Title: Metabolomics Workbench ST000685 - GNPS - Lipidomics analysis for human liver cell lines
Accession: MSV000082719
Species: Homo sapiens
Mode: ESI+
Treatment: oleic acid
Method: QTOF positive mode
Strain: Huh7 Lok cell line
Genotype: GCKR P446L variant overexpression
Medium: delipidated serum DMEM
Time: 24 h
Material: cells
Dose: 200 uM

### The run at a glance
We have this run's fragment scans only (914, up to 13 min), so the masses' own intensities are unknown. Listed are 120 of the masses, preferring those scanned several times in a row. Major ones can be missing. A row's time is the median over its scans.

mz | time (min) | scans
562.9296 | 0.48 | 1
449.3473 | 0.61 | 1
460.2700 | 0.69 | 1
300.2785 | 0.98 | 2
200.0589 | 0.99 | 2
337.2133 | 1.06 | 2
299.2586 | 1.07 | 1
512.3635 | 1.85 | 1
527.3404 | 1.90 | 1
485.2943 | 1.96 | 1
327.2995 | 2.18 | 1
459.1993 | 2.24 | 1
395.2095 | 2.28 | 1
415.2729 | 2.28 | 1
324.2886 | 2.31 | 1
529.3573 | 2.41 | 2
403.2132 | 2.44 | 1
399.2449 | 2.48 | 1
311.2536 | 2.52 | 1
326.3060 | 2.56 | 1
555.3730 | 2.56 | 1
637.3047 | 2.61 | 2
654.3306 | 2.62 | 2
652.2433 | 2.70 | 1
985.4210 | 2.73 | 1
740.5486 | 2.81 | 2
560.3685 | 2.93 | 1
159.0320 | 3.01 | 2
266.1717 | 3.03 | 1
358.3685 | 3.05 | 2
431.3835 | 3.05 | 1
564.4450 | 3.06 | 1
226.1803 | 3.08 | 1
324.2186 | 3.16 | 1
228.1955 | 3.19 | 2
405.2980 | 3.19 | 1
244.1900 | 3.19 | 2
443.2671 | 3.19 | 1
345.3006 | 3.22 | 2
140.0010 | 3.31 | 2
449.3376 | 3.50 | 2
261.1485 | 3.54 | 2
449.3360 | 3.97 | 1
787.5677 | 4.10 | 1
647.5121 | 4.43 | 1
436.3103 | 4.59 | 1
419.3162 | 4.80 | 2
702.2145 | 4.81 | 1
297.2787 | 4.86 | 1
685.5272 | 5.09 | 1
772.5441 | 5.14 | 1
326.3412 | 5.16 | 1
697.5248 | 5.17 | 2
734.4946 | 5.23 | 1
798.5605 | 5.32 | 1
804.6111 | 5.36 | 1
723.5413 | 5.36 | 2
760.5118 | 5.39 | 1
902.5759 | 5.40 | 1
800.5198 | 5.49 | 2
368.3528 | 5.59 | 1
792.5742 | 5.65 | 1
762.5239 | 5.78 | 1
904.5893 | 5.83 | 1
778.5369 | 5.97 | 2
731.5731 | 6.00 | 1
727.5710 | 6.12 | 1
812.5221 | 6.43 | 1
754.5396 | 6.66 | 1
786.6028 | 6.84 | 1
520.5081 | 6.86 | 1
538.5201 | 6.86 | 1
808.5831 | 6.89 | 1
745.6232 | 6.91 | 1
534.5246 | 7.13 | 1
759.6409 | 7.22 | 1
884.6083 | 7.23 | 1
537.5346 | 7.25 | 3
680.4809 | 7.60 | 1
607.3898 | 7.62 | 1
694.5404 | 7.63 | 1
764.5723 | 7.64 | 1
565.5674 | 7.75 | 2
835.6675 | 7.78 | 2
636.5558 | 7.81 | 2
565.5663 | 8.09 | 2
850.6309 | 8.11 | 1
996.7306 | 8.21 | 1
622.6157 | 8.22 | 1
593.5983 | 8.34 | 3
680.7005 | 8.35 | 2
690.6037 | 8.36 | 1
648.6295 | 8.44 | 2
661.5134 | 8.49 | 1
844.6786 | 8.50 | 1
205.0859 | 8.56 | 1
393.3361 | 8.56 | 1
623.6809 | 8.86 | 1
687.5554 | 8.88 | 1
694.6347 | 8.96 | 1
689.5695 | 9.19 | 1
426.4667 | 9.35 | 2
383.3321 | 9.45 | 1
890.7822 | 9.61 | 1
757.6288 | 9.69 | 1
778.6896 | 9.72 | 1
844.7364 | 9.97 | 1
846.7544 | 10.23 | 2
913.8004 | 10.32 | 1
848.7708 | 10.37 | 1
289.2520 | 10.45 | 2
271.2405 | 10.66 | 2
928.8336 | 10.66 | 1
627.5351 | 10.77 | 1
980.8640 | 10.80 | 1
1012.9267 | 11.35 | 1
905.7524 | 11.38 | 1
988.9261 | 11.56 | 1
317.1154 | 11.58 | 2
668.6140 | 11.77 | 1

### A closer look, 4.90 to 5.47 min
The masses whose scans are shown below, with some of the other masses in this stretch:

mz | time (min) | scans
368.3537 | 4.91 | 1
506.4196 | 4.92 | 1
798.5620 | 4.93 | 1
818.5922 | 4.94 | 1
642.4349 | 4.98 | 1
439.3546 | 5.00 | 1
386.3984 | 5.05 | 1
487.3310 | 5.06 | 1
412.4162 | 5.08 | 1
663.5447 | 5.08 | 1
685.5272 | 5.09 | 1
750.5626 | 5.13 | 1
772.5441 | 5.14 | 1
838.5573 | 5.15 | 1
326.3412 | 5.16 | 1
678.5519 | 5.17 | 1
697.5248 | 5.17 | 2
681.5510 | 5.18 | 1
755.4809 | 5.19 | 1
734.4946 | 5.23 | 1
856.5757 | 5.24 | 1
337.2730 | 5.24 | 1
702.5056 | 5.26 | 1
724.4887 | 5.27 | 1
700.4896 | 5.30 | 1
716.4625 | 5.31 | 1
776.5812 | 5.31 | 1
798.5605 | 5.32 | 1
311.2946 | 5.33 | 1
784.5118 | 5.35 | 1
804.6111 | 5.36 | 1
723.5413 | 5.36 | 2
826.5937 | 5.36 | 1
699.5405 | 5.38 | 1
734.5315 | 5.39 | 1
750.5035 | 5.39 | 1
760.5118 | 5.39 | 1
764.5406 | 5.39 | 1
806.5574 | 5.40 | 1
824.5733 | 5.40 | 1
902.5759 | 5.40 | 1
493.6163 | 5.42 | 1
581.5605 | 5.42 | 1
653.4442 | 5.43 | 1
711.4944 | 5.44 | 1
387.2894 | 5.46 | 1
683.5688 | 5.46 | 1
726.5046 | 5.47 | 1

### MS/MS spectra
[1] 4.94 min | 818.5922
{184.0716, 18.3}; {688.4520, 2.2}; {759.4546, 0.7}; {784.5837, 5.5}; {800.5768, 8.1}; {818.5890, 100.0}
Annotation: Tentatively the lipid PC 36:2;O2 (C44H84NO10P, [M+H]+). Estimated probability 0.54.
Peaks:
m/z 184.0716 C5H15NO4P+
m/z 688.4520 C36H67NO9P+
m/z 800.5768 C44H83NO9P+ loss of H2O
m/z 818.5890 C44H85NO10P+ precursor

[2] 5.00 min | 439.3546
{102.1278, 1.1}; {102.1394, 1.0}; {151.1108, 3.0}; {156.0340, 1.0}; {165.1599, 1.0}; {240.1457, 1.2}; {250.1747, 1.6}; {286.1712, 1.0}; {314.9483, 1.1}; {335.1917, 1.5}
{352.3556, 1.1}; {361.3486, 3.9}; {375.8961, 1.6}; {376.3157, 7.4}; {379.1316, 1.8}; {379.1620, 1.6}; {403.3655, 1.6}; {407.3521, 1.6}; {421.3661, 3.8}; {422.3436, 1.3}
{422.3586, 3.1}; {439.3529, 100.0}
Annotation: Low-mass fragments fit 102.1278 C6H16N+. No formula scored well. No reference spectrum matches.

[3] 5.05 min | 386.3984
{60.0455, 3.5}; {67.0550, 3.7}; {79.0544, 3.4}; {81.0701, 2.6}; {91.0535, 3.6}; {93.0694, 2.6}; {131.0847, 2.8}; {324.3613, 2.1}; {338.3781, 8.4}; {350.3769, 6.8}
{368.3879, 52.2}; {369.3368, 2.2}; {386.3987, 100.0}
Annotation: Best ion formula, uncertain: C24H52NO2+. Estimated probability 0.76.
Peaks:
m/z 67.0550 C5H7+
m/z 79.0544 C6H7+
m/z 81.0701 C6H9+
m/z 93.0694 C7H9+
m/z 324.3613 C22H46N+ loss of C2H6O2
m/z 338.3781 C23H48N+ loss of CH4O2
m/z 350.3769 C24H48N+ loss of 2 H2O
m/z 368.3879 C24H50NO+ loss of H2O
m/z 386.3987 C24H52NO2+ precursor

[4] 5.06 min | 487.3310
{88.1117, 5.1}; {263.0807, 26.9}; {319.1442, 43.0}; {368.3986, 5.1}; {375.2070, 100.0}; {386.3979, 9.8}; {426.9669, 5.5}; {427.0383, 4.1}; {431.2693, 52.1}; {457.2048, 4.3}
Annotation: Likely formula C30H47O3P ([M+H]+, ion C30H48O3P+). Estimated probability 0.97.
Structure candidates for C30H47O3P [M+H]+, most likely first:
CCP(=O)(Oc1ccc(C(C)(C)C)cc1C(C)(C)C)Oc1ccc(C(C)(C)C)cc1C(C)(C)C (in silico), p=0.08
bis(2,4-ditert-butyl-6-methylphenyl) hydrogen phosphite, Cc1cc(C(C)(C)C)cc(C(C)(C)C)c1OP(O)Oc1c(C)cc(C(C)(C)C)cc1C(C)(C)C, p=0.06
bis(2,4-ditert-butylphenyl) ethyl phosphite, CCOP(Oc1ccc(C(C)(C)C)cc1C(C)(C)C)Oc1ccc(C(C)(C)C)cc1C(C)(C)C, p=0.04
bis(2,6-ditert-butyl-4-methylphenyl) hydrogen phosphite, Cc1cc(C(C)(C)C)c(OP(O)Oc2c(C(C)(C)C)cc(C)cc2C(C)(C)C)c(C(C)(C)C)c1, p=0.04
none of these, p=0.78
Peaks:
m/z 263.0807 C14H16O3P+
m/z 319.1442 C18H24O3P+
m/z 375.2070 C22H32O3P+
m/z 431.2693 C26H40O3P+ loss of C4H8

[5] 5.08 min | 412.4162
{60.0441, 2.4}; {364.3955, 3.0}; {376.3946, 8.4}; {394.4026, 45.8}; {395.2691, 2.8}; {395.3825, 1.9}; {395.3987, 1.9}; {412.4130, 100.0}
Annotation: Likely formula C26H53NO2 ([M+H]+, ion C26H54NO2+). Estimated probability 0.96.
Structure candidates for C26H53NO2 [M+H]+, most likely first:
C8 Ceramine (d18:1/8:0), CCCCCCCCCCCCCC=CC(O)C(CO)NCCCCCCCC, p=0.08
2-(2-hydroxyethylamino)tetracos-3-en-1-ol, CCCCCCCCCCCCCCCCCCCCC=CC(CO)NCCO, p=0.03
none of these, p=0.89
Peaks:
m/z 60.0441 C2H6NO+
m/z 376.3946 C26H50N+ loss of 2 H2O
m/z 394.4026 C26H52NO+ loss of H2O
m/z 412.4130 C26H54NO2+ precursor

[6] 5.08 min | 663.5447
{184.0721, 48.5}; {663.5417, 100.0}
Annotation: Fragments are those of a sphingomyelin. Mass fits SM 31:0;O2, C36H75N2O6P, as [M+H]+.
Peaks:
m/z 184.0721 C5H15NO4P+
m/z 663.5417 C36H76N2O6P+ precursor

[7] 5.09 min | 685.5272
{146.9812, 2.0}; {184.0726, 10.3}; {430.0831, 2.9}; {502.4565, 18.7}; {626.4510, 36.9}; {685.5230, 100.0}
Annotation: Appears at about the same time as scan 6, and together they fit one molecule, C36H75N2O6P, as [M+H]+ there and [M+Na]+ here. The ion is then C36H75N2NaO6P+.
Peaks:
m/z 146.9812 C2H5NaO4P+
m/z 626.4510 C33H66NNaO6P+ loss of C3H9N
m/z 685.5230 C36H75N2NaO6P+ precursor

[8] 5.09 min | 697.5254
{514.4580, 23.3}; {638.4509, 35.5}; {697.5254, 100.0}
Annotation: [M+Na]+ of SM 32:1;O2, C37H75N2O6P. Estimated probability 0.97.
Peaks:
m/z 638.4509 C34H66NNaO6P+ loss of C3H9N
m/z 697.5254 C37H75N2NaO6P+ precursor

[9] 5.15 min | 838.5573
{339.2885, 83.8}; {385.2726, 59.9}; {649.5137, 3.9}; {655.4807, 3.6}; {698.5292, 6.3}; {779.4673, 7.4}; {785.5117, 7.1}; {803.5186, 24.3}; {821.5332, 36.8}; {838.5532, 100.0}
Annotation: Best ion formula, uncertain: C46H81NO10P+.
Peaks:
m/z 339.2885 C21H39O3+
m/z 655.4807 C41H68O4P+
m/z 785.5117 C46H74O8P+ loss of 2 H2O + NH3
m/z 803.5186 C46H76O9P+ loss of H2O + NH3
m/z 821.5332 C46H78O10P+ loss of NH3
m/z 838.5532 C46H81NO10P+ precursor

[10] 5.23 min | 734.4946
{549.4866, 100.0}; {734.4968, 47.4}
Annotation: Ion formula C38H73NO10P+; adduct and structure open. Estimated probability 1.00. Class: Glycerophospholipids.
Peaks:
m/z 549.4866 C35H65O4+
m/z 734.4968 C38H73NO10P+ precursor

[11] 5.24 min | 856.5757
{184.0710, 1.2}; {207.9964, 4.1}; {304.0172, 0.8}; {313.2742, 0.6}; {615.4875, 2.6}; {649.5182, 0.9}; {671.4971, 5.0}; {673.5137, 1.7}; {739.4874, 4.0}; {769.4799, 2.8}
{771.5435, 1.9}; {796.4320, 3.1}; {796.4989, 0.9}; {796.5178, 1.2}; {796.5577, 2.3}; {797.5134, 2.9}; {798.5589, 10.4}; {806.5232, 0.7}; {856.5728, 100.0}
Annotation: Ion formula C44H83NNaO13+; adduct and structure open. This ion alone may not settle the call.

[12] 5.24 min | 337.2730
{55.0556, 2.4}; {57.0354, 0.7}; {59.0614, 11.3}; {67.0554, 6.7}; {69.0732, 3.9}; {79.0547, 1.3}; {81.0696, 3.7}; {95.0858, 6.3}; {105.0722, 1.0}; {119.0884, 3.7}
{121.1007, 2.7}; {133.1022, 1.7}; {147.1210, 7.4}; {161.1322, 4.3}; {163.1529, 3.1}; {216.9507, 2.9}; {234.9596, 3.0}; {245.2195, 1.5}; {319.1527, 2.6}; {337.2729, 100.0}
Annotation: Ion formula C21H37O3+; adduct and structure open. Possibly formed in the source.

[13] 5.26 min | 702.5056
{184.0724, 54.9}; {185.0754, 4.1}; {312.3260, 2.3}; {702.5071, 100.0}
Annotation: phosphatidylcholine; PC 30:2; C38H72NO8P; [M+H]+.
Peaks:
m/z 184.0724 C5H15NO4P+
m/z 312.3260 C20H42NO+
m/z 702.5071 C38H73NO8P+ precursor

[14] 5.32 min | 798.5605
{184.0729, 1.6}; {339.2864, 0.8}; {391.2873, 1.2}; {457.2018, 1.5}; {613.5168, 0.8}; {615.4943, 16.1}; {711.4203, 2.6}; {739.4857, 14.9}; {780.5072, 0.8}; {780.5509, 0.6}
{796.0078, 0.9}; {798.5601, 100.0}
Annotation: Likely the lipid PC 34:1;O (C42H82NO9P, [M+Na]+). Estimated probability 0.80.
Peaks:
m/z 739.4857 C39H73NaO9P+ loss of C3H9N
m/z 780.5509 C42H80NNaO8P+ loss of H2O
m/z 798.5601 C42H82NNaO9P+ precursor

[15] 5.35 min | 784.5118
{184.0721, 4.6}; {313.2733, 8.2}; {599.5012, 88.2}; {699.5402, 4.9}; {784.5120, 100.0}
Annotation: PS 36:4, C42H74NO10P, [M+H]+; phosphatidylserine by its class-specific fragments.
Peaks:
m/z 313.2733 C19H37O3+
m/z 599.5012 C39H67O4+
m/z 784.5120 C42H75NO10P+ precursor

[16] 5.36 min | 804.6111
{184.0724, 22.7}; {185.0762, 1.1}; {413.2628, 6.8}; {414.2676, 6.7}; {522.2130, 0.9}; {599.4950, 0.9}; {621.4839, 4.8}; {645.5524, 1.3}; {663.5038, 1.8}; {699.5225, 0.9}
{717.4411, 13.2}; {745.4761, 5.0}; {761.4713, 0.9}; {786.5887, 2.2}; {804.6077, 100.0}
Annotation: Tentatively the lipid PC 36:1;O (C44H86NO9P, [M+H]+). This scan alone may not settle the call. Estimated probability 0.66.
Peaks:
m/z 184.0724 C5H15NO4P+
m/z 413.2628 C19H42O7P+
m/z 621.4839 C34H70O7P+
m/z 804.6077 C44H87NO9P+ precursor

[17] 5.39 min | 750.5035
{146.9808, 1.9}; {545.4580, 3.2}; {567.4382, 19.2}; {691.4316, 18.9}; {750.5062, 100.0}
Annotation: Likely formula C40H74NO8P ([M+Na]+, ion C40H74NNaO8P+). Estimated probability 0.98.
Peaks:
m/z 146.9808 C2H5NaO4P+
m/z 691.4316 C37H65NaO8P+ loss of C3H9N
m/z 750.5062 C40H74NNaO8P+ precursor

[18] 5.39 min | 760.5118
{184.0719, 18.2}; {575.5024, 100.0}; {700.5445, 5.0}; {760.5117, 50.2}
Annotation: PS 34:2, C40H74NO10P, [M+H]+; phosphatidylserine by its class-specific fragments.
Peaks:
m/z 575.5024 C37H67O4+
m/z 760.5117 C40H75NO10P+ precursor

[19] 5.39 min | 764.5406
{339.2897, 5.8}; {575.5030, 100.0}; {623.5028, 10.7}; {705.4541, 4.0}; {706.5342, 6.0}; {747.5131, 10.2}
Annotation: Lipid: PG 34:2 (C40H75O10P, [M+NH4]+).
Peaks:
m/z 339.2897 C21H39O3+
m/z 575.5030 C37H67O4+
m/z 706.5342 C38H77NO8P+ loss of C2H2O2
m/z 747.5131 C40H76O10P+ loss of NH3

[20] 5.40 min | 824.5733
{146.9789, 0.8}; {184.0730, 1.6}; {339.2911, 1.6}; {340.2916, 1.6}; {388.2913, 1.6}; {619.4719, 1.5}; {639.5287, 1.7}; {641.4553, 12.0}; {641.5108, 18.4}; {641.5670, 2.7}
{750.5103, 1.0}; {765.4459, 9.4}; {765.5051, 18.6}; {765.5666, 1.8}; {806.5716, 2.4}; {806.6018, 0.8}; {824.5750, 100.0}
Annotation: Tentatively the lipid PC 36:2;O (C44H84NO9P, [M+Na]+). Estimated probability 0.67.
Peaks:
m/z 388.2913 C19H44NNaO3P+
m/z 641.5670 C39H77O6+
m/z 765.5051 C41H75NaO9P+ loss of C3H9N
m/z 824.5750 C44H84NNaO9P+ precursor

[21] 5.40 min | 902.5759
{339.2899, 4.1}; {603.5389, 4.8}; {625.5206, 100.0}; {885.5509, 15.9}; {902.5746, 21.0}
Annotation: Ion formula C47H85NO13P+; adduct and structure open. Estimated probability 1.00.
Peaks:
m/z 339.2899 C21H39O3+
m/z 885.5509 C47H82O13P+ loss of NH3
m/z 902.5746 C47H85NO13P+ precursor

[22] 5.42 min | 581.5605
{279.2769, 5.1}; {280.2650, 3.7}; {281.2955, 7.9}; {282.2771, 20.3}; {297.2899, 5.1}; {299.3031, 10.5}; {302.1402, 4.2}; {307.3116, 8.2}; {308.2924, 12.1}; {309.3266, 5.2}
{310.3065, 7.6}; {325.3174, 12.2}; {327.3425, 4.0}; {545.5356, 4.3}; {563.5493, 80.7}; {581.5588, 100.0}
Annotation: Likely formula C36H72N2O3 ([M+H]+, ion C36H73N2O3+). Estimated probability 0.98. Class: Fatty Acyls.
Peaks:
m/z 279.2769 C18H35N2+
m/z 281.2955 C18H37N2+
m/z 282.2771 C18H36NO+
m/z 297.2899 C18H37N2O+
m/z 299.3031 C18H39N2O+
m/z 307.3116 C20H39N2+
m/z 308.2924 C20H38NO+
m/z 309.3266 C20H41N2+
m/z 545.5356 C36H69N2O+ loss of 2 H2O
m/z 563.5493 C36H71N2O2+ loss of H2O
m/z 581.5588 C36H73N2O3+ precursor

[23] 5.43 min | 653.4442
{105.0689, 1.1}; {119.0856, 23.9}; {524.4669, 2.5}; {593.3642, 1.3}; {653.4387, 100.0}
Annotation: Best ion formula, uncertain: C40H61O7+. This ion alone may not settle the call. Estimated probability 0.63.
Peaks:
m/z 105.0689 C8H9+
m/z 119.0856 C9H11+
m/z 653.4387 C40H61O7+ precursor

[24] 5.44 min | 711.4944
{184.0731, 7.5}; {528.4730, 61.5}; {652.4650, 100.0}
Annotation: Best ion formula, uncertain: C42H67N2O7+. This ion alone may not settle the call. Estimated probability 0.61.
Peaks:
m/z 652.4650 C41H64O6+•

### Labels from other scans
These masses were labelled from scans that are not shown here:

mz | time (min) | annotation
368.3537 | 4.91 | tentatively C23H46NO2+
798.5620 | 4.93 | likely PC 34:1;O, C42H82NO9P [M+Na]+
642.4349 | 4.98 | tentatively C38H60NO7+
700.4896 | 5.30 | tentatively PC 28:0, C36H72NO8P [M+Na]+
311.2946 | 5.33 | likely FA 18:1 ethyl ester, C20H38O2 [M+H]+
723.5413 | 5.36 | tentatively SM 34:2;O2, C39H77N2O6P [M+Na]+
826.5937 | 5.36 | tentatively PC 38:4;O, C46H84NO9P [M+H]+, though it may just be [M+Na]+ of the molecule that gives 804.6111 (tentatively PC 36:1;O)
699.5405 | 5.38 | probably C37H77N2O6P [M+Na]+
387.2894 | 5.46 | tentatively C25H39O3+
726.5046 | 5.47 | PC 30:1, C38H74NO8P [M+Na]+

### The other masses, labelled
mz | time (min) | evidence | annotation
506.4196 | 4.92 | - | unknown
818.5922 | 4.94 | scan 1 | tentatively PC 36:2;O2, C44H84NO10P [M+H]+
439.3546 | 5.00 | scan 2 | unknown
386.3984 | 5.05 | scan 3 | tentatively C24H52NO2+
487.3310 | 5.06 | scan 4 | probably C30H47O3P [M+H]+
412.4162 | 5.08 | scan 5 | probably C26H53NO2 [M+H]+
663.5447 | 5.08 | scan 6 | SM 31:0;O2, C36H75N2O6P [M+H]+
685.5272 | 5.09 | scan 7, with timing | probably [M+Na]+ of the molecule that gives 663.5447 (SM 31:0;O2)
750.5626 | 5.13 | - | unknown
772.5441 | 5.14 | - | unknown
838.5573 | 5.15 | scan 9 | tentatively C46H81NO10P+
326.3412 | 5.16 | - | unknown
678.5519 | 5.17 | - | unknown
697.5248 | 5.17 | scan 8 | SM 32:1;O2, C37H75N2O6P [M+Na]+
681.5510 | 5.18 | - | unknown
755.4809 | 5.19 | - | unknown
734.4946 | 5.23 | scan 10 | C38H73NO10P+
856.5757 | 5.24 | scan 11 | probably C44H83NNaO13+
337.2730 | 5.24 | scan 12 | probably C21H37O3+
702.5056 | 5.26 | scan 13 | PC 30:2, C38H72NO8P [M+H]+
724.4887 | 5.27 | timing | probably [M+Na]+ of the molecule that gives 702.5056 (PC 30:2)
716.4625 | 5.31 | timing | probably [M+K]+ of the molecule that gives 700.4896 (tentatively PC 28:0)
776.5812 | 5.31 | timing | probably [M+H]+ of the molecule that gives 798.5605 (likely PC 34:1;O)
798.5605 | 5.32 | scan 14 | likely PC 34:1;O, C42H82NO9P [M+Na]+
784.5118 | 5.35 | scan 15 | PS 36:4, C42H74NO10P [M+H]+
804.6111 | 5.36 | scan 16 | tentatively PC 36:1;O, C44H86NO9P [M+H]+
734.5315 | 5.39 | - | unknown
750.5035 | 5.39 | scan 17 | probably C40H74NO8P [M+Na]+
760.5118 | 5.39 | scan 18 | PS 34:2, C40H74NO10P [M+H]+
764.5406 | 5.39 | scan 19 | PG 34:2 or its isomer BMP, C40H75O10P [M+NH4]+
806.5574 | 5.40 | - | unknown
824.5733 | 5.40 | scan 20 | tentatively PC 36:2;O, C44H84NO9P [M+Na]+
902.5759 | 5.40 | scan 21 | C47H85NO13P+
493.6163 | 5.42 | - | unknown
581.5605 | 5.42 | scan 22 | probably C36H72N2O3 [M+H]+
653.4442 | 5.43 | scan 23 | tentatively C40H61O7+
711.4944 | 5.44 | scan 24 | tentatively C42H67N2O7+
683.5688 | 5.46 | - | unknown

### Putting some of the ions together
- At 5.08 min, 2 masses probably come from one molecule, SM 31:0;O2 (C36H75N2O6P): 663.5447 [M+H]+ and 685.5272 [M+Na]+.
- At 5.26 min, 2 masses probably come from one molecule, PC 30:2 (C38H72NO8P): 702.5056 [M+H]+ and 724.4887 [M+Na]+.
- At 5.30 min, 2 masses probably come from one molecule, tentatively PC 28:0 (C36H72NO8P): 700.4896 [M+Na]+ and 716.4625 [M+K]+.
- At 5.32 min, 2 masses probably come from one molecule, likely PC 34:1;O (C42H82NO9P): 798.5605 [M+Na]+ and 776.5812 [M+H]+.